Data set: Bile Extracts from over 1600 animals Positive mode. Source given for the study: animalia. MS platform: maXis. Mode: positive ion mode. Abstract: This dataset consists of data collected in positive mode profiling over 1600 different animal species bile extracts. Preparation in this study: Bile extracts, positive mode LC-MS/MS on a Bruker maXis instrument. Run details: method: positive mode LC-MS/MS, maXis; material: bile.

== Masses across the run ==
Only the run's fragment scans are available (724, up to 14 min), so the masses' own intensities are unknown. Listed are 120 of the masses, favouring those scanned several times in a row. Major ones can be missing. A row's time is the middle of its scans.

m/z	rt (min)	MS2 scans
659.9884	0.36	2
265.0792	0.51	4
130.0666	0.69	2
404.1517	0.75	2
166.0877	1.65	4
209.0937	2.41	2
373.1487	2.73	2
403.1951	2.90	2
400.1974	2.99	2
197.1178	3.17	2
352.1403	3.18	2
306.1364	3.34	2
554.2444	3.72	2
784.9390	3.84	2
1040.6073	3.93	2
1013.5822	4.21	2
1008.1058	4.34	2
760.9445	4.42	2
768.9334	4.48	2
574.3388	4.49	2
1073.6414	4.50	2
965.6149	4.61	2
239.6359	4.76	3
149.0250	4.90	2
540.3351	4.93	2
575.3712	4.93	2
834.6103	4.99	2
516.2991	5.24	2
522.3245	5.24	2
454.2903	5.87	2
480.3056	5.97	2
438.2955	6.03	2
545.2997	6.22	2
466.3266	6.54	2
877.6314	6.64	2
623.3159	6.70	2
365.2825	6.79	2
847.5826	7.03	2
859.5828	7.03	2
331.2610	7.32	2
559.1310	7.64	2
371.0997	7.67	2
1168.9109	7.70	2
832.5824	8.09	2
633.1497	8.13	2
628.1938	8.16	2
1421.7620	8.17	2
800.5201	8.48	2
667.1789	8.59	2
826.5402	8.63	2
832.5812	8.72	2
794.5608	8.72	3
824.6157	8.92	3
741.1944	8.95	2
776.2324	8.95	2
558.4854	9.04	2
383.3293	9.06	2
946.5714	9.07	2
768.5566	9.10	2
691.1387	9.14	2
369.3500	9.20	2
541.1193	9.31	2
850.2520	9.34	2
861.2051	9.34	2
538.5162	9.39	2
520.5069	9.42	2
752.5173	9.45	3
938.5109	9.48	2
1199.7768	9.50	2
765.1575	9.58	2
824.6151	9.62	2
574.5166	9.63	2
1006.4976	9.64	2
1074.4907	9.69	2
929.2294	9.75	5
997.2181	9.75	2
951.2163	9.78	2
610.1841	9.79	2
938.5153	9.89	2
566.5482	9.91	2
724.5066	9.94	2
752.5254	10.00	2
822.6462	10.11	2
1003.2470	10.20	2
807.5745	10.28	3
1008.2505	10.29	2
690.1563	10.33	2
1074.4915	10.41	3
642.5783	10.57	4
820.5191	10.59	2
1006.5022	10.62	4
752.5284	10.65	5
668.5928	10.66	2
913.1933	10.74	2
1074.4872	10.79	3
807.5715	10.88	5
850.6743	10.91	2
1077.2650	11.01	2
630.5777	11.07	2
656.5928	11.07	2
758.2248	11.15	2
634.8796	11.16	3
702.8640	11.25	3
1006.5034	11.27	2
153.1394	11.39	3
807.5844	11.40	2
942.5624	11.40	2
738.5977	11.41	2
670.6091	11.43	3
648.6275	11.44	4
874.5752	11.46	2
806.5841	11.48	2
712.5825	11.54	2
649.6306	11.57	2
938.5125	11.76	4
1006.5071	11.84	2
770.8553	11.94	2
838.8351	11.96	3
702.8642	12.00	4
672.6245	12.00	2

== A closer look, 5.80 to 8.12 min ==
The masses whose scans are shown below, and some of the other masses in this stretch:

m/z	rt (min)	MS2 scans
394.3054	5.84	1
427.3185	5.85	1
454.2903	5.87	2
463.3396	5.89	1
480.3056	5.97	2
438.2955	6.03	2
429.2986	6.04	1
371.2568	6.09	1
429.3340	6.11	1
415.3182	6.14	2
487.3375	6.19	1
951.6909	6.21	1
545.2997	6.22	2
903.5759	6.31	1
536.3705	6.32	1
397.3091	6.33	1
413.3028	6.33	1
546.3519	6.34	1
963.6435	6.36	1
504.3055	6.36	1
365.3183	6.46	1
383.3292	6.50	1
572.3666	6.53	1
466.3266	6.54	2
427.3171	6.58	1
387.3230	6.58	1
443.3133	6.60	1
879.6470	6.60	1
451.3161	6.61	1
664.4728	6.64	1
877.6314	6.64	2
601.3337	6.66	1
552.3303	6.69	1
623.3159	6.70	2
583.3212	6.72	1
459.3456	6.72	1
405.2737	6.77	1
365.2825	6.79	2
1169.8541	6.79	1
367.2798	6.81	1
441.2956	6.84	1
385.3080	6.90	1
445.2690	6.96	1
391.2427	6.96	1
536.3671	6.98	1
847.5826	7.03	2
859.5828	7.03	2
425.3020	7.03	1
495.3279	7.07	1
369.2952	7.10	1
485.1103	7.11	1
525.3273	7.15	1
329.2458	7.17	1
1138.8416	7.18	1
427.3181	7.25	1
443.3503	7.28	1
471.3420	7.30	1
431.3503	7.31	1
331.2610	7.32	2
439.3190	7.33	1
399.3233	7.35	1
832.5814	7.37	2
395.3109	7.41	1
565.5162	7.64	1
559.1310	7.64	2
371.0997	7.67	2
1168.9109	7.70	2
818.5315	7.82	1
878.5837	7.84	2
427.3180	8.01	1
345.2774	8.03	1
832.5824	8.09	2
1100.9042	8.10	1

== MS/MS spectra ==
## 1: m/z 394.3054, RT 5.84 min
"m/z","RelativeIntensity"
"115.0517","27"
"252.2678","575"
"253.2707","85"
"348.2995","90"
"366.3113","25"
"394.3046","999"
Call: Ion C22H40N3O3+; neutral C22H39N3O3, RDBE 5; structure open.
Peak assignments: 394.3046 C22H40N3O3+ (precursor); 366.3113 C21H40N3O2+; 348.2995 C21H38N3O+; 252.2678 C17H34N+; 115.0517 C4H7N2O2+

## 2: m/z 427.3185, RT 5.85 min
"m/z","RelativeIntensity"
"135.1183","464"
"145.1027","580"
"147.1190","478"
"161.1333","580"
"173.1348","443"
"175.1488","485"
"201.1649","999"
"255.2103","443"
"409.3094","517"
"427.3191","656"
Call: Ion formula C28H43O3+; adduct and structure open. Confidence 0.96. Class: Steroids and steroid derivatives.
Peak assignments: 427.3191 C28H43O3+ (precursor); 409.3094 C28H41O2+; 255.2103 C19H27+; 201.1649 C15H21+; 175.1488 C13H19+; 161.1333 C12H17+; 145.1027 C11H13+; 135.1183 C10H15+

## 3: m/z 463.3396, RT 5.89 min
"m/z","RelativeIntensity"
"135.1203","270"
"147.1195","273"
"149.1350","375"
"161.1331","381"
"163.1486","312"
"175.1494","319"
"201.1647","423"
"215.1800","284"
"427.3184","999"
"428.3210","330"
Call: Ion formula probably C28H47O5+. Another ion of the same compound would help confirm this.

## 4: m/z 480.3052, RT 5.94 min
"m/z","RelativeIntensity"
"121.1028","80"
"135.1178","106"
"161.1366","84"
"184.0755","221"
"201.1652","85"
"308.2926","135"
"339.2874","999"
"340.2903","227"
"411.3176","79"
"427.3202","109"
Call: Ion formula C23H47NO7P+; adduct and structure open. A better scan would help confirm this.

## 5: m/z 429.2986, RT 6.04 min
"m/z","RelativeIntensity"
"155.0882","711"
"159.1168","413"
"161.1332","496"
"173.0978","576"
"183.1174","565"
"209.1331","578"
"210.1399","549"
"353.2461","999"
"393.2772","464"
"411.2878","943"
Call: Ion formula C27H41O4+; adduct and structure open. Confidence 1.00. Class: Steroids and steroid derivatives.
Peak assignments: 411.2878 C27H39O3+; 393.2772 C27H37O2+; 353.2461 C24H33O2+; 210.1399 C16H18+•; 209.1331 C16H17+; 183.1174 C14H15+; 173.0978 C12H13O+; 161.1332 C12H17+; 159.1168 C12H15+

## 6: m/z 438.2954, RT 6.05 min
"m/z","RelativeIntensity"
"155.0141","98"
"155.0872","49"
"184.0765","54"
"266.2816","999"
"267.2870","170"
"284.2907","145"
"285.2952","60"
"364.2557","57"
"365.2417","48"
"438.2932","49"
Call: Ion formula C21H45NO6P+; adduct and structure open. A better scan would help confirm this.

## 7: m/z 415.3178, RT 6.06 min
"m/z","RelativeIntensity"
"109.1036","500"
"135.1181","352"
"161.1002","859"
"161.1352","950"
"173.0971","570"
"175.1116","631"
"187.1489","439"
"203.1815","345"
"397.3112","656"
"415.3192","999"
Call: Ion formula C27H43O3+; adduct and structure open. Confidence 0.94. Class: Steroids and steroid derivatives.
Peak assignments: 415.3192 C27H43O3+ (precursor); 397.3112 C27H41O2+; 203.1815 C15H23+; 187.1489 C14H19+; 175.1116 C12H15O+; 173.0971 C12H13O+; 135.1181 C10H15+
Possible structures for C27H42O3 [M+H]+ (probability): CC(C)=CCCC(C)C1CCC2C1(C)CCC1C23C=CC2(CC(O)CCC12C)OO3: 18%; C=C1C(=CC=C2CCCC3(C)C2CCC3C(C)CCCC(C)(C)O)CC(=O)CC1O: 10%; 8,25-dihydroxy-9,10-seco-4,6,10(19)-cholestatrien-3-one, C=C1CCC(=O)C=C1C=CC1(O)CCCC2(C)C(C(C)CCCC(C)(C)O)CCC12: 3%; none of these: 69%

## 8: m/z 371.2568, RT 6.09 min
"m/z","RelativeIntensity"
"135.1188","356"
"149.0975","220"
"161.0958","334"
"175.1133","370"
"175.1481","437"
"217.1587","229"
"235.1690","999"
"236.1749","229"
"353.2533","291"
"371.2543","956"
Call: C24H34O3, [M+H]+: CC(CCC(=O)O)C1CCC2C3=CC=C4CC(=O)CCC4(C)C3CCC21C or an isomer (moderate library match).
Peak assignments: 235.1690 C15H23O2+; 217.1587 C15H21O+; 175.1481 C13H19+; 175.1133 C12H15O+; 161.0958 C11H13O+; 149.0975 C10H13O+

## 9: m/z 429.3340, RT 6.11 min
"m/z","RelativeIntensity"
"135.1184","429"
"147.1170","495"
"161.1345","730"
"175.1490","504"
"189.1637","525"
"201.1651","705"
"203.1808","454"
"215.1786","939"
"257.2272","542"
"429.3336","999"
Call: Fragments with one fitting formula: 147.1170 C11H15+, 135.1184 C10H15+. No formula scored well. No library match.

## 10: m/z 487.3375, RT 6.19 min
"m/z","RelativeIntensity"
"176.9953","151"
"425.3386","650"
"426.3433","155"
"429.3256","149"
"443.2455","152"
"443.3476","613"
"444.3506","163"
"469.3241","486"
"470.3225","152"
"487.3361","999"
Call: No formula scored well. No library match.

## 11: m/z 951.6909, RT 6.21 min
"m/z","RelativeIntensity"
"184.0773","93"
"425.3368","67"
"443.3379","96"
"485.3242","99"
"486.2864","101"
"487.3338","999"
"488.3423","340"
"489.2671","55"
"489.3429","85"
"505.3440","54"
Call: Ion formula probably C56H96NaO10+. Another ion of the same compound would help confirm this. Confidence 0.66.
Peak assignments: 486.2864 C25H42O9+•

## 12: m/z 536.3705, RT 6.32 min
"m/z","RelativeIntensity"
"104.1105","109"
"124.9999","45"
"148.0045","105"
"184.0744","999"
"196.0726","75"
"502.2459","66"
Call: Tentatively the lipid LPC 19:1 (C27H54NO7P, [M+H]+). Confidence 0.51.
Peak assignments: 196.0726 C6H15NO4P+; 184.0744 C5H15NO4P+; 124.9999 C2H6O4P+

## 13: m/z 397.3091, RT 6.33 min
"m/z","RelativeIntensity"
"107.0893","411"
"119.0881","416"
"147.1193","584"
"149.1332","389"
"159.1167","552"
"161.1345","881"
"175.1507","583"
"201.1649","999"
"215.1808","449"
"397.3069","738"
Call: Fragments with one fitting formula: 149.1332 C11H17+. No formula scored well. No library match.

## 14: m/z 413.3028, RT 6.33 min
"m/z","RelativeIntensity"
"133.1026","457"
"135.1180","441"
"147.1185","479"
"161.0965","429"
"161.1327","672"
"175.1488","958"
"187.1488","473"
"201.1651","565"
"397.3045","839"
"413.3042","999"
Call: Ion formula probably C27H41O3+. Confidence 0.53.
Peak assignments: 413.3042 C27H41O3+ (precursor); 201.1651 C15H21+; 187.1488 C14H19+; 175.1488 C13H19+; 161.1327 C12H17+; 161.0965 C11H13O+; 135.1180 C10H15+; 133.1026 C10H13+

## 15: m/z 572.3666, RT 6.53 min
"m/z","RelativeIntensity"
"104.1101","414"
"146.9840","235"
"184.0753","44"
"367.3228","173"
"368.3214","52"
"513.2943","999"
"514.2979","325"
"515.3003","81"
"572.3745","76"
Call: Likely formula C28H56NO7P ([M+Na]+, ion C28H56NNaO7P+). Confidence 0.97. Class: Glycerophospholipids.
Peak assignments: 572.3745 C28H56NNaO7P+ (precursor); 513.2943 C25H47NaO7P+; 367.3228 C23H43O3+; 146.9840 C4H4O4P+

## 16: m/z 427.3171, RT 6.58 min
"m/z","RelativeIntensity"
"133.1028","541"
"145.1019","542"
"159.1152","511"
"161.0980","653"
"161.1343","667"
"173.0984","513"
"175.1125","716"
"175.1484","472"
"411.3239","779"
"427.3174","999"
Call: Fragments with one fitting formula: 145.1019 C11H13+. No formula scored well. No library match.

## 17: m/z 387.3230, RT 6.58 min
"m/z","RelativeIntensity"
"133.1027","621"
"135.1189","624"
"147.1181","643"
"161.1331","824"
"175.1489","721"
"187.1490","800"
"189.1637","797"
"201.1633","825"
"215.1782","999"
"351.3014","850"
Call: Ion formula probably C26H43O2+. A better scan would help confirm this.

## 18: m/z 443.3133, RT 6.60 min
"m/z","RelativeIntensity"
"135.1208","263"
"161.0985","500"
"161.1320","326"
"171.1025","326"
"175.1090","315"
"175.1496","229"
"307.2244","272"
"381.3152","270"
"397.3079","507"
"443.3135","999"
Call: Ion formula probably C28H43O4+.

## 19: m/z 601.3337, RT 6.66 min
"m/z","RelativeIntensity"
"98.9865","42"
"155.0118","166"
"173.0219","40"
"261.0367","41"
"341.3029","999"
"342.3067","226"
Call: Ion formula C27H54O12P+; adduct and structure open.

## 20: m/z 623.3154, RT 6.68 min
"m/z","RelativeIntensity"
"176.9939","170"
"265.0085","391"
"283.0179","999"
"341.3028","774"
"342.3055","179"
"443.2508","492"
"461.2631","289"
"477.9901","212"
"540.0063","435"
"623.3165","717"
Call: Ion formula C27H53NaO12P+; adduct and structure open. A better scan would help confirm this.

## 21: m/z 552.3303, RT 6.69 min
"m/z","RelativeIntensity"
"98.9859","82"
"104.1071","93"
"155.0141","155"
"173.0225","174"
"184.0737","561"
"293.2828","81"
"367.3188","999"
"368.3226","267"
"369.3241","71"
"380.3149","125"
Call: Ion formula C26H51NO9P+; adduct and structure open.

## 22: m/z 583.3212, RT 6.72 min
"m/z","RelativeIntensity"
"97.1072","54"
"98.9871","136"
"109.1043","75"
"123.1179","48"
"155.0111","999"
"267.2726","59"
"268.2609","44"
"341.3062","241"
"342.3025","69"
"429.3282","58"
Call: Probably LPI 18:0, C27H53O12P, as [M+H-H2O]+. Confidence 0.74.
Peak assignments: 341.3062 C21H41O3+; 155.0111 C3H8O5P+; 123.1179 C9H15+

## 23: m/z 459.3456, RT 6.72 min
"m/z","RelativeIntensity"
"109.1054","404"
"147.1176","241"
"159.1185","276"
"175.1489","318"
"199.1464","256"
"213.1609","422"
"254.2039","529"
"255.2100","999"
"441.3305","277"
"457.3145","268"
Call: Ion formula probably C29H47O4+.

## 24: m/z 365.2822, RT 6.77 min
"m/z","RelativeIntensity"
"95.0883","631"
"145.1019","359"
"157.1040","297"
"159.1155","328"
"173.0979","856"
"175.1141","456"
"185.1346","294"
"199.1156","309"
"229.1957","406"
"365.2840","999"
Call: Ion formula probably C26H37O+. Another ion of the same compound would help confirm this. Some main peaks are unassigned, so the spectrum may be mixed.

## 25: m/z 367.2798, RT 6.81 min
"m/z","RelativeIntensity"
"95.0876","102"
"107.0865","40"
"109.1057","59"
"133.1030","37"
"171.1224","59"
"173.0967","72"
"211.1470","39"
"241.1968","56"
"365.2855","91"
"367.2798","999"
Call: Fragments with one fitting formula: 107.0865 C8H11+. No formula scored well. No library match.

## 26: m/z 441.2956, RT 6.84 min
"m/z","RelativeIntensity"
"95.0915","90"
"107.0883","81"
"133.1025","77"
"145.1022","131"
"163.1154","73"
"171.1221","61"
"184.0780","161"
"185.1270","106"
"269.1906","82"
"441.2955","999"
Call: Fragments with one fitting formula: 145.1022 C11H13+, 133.1025 C10H13+. No formula scored well. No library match.

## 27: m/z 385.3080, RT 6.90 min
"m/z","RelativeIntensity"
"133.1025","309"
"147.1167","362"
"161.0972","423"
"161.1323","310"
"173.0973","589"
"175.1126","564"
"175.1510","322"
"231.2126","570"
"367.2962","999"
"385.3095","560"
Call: Ion formula probably C26H41O2+.

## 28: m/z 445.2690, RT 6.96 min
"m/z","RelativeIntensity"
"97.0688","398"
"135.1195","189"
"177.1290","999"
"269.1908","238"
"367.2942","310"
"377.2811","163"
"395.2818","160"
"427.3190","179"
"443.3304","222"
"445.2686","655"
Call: No formula scored well. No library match.

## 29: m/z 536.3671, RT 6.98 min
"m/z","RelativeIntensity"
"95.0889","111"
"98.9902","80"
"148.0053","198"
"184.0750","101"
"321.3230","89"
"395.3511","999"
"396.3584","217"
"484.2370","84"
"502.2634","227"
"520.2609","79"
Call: Ion formula probably C27H55NO7P+. Confidence 0.79. Class: Glycerophospholipids.
Peak assignments: 395.3511 C25H47O3+

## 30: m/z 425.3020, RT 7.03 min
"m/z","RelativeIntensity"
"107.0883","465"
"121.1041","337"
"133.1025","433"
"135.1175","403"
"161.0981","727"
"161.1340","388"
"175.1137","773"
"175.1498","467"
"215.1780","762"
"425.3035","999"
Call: Fragments with one fitting formula: 161.1340 C12H17+, 135.1175 C10H15+, 133.1025 C10H13+. No formula scored well. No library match.

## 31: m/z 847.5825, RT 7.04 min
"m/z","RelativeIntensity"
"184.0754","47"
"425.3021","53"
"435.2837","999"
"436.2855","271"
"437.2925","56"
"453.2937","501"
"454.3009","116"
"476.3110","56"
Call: Ion formula C54H80NaO6+; adduct and structure open.

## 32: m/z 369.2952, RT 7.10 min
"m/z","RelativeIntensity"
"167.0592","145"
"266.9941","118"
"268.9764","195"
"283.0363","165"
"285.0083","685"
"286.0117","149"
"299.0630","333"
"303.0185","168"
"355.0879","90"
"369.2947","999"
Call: Reads as siloxane background ion. A better scan would help confirm this. Confidence 0.93.

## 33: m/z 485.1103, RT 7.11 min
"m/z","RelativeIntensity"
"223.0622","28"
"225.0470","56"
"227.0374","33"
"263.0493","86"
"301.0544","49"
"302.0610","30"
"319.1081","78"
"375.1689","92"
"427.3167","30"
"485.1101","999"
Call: Ion formula probably C23H21F3N2NaO3S+. Another ion of the same compound would help confirm this. Confidence 0.70.
Peak assignments: 485.1101 C23H21F3N2NaO3S+ (precursor); 301.0544 C17H8F2N2Na+

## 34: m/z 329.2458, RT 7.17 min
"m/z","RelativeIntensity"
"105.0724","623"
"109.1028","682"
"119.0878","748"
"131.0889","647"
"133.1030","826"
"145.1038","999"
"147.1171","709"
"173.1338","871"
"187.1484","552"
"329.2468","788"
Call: Ion formula C22H33O2+; adduct and structure open. A better scan would help confirm this. Some main peaks are unassigned, so the spectrum may be mixed.

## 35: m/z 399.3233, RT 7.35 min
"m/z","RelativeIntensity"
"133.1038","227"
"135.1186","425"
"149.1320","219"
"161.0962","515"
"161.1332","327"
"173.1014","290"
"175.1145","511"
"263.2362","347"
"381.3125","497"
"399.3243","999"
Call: Ion formula C27H43O2+; adduct and structure open. A better scan would help confirm this.

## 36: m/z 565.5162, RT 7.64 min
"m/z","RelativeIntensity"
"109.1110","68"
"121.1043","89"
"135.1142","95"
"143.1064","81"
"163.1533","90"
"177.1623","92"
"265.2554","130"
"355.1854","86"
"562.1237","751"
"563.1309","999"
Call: Ion formula probably C36H69O4+. Some main peaks are unassigned, so the spectrum may be mixed.

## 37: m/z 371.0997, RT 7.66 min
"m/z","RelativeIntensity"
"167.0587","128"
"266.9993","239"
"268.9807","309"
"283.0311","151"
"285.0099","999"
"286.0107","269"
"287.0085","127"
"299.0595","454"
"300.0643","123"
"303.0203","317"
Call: Reads as siloxane background ion. Confidence 0.95.

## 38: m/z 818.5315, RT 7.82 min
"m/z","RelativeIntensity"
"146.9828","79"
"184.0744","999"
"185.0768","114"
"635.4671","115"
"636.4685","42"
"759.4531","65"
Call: Ion formula probably C44H78NNaO9P+. Confidence 0.83.
Peak assignments: 146.9828 C2H5NaO4P+

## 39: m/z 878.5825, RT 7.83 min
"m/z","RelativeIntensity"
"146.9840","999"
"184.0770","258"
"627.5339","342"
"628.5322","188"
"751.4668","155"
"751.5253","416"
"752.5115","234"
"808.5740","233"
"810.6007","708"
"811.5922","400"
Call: Ion formula probably C47H86NNaO10P+. Another ion of the same compound would help confirm this. Confidence 0.54.
Peak assignments: 811.5922 C46H84O9P+; 184.0770 C12H10NO+; 146.9840 C4H4O4P+

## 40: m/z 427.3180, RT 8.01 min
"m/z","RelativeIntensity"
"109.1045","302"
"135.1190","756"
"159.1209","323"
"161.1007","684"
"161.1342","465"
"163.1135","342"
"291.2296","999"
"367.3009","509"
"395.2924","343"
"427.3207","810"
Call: Ion formula probably C28H43O3+. Some main peaks are unassigned, so the spectrum may be mixed.

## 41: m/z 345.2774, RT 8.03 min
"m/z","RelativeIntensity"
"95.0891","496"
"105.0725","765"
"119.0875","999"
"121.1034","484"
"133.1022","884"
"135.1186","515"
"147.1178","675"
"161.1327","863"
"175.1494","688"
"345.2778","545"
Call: Fragments with one fitting formula: 161.1327 C12H17+, 147.1178 C11H15+, 133.1022 C10H13+. No formula scored well. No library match.

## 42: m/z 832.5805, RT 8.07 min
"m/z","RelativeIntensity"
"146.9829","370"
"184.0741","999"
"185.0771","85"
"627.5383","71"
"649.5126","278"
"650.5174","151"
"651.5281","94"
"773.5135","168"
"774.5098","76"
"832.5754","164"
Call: Ion formula probably C46H84NNaO8P+. Confidence 0.61. Class: Glycerophospholipids.
Peak assignments: 832.5754 C46H84NNaO8P+ (precursor); 774.5098 C42H74NNaO8P+; 773.5135 C43H75NaO8P+; 146.9829 C2H5NaO4P+

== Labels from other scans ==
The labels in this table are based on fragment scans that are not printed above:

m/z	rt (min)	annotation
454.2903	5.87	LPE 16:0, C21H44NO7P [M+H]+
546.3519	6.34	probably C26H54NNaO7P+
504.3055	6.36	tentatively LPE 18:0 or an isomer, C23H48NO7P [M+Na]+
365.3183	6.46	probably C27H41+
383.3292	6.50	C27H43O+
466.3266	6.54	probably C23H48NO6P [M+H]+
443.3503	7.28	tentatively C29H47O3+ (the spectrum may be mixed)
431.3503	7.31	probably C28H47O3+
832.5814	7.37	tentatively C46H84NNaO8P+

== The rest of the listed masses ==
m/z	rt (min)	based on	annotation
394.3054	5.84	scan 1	C22H40N3O3+
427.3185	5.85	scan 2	C28H43O3+
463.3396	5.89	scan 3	tentatively C28H47O5+
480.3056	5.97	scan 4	probably C23H47NO7P+
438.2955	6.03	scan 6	probably C21H45NO6P+
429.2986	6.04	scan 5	C27H41O4+
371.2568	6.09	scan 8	tentatively CC(CCC(=O)O)C1CCC2C3=CC=C4CC(=O)CCC4(C)C3CCC21C or an isomer, C24H34O3 [M+H]+
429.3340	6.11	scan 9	unlabelled
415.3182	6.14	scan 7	C27H43O3+
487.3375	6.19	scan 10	unlabelled
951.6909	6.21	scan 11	tentatively C56H96NaO10+
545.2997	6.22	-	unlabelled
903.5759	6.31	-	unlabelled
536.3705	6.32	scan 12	tentatively LPC 19:1, C27H54NO7P [M+H]+
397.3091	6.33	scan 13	unlabelled
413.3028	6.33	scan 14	tentatively C27H41O3+
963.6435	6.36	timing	probably [2M+H]+ of the molecule that gives 504.3055 (tentatively LPE 18:0 or an isomer)
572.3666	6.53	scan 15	probably C28H56NO7P [M+Na]+
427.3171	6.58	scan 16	unlabelled
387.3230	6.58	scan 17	tentatively C26H43O2+
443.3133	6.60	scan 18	tentatively C28H43O4+
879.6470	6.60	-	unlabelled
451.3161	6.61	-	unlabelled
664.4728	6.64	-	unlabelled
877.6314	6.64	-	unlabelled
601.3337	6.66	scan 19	probably C27H54O12P+
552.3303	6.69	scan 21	probably C26H51NO9P+
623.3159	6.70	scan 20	probably C27H53NaO12P+
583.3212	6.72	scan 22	likely LPI 18:0, C27H53O12P [M+H-H2O]+
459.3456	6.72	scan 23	tentatively C29H47O4+
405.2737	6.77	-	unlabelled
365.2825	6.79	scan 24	tentatively C26H37O+ (the spectrum may be mixed)
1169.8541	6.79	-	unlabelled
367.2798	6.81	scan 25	unlabelled
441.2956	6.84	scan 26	unlabelled
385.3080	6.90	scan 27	tentatively C26H41O2+
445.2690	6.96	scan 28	unlabelled
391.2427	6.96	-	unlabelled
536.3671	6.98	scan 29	tentatively C27H55NO7P+
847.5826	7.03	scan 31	probably C54H80NaO6+
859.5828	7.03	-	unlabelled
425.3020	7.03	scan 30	unlabelled
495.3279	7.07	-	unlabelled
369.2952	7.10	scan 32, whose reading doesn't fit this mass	unlabelled
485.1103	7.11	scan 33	tentatively C23H21F3N2NaO3S+
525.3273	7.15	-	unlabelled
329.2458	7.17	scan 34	probably C22H33O2+ (the spectrum may be mixed)
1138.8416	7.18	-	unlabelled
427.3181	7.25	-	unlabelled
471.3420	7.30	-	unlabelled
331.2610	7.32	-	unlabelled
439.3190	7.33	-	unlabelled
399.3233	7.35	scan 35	probably C27H43O2+
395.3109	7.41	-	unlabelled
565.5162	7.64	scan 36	tentatively C36H69O4+ (the spectrum may be mixed)
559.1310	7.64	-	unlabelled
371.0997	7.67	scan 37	probably a siloxane background ion
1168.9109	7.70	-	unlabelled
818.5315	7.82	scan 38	tentatively C44H78NNaO9P+
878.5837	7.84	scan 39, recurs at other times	tentatively C47H86NNaO10P+ (perhaps background, or a peak's tail)
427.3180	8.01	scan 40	tentatively C28H43O3+ (the spectrum may be mixed)
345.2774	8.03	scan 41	unlabelled
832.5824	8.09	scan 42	tentatively C46H84NNaO8P+
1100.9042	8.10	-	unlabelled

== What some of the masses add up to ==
- At 6.36 min, 2 masses probably come from one molecule, tentatively LPE 18:0 or an isomer (C23H48NO7P): 504.3055 [M+Na]+ and 963.6435 [2M+H]+.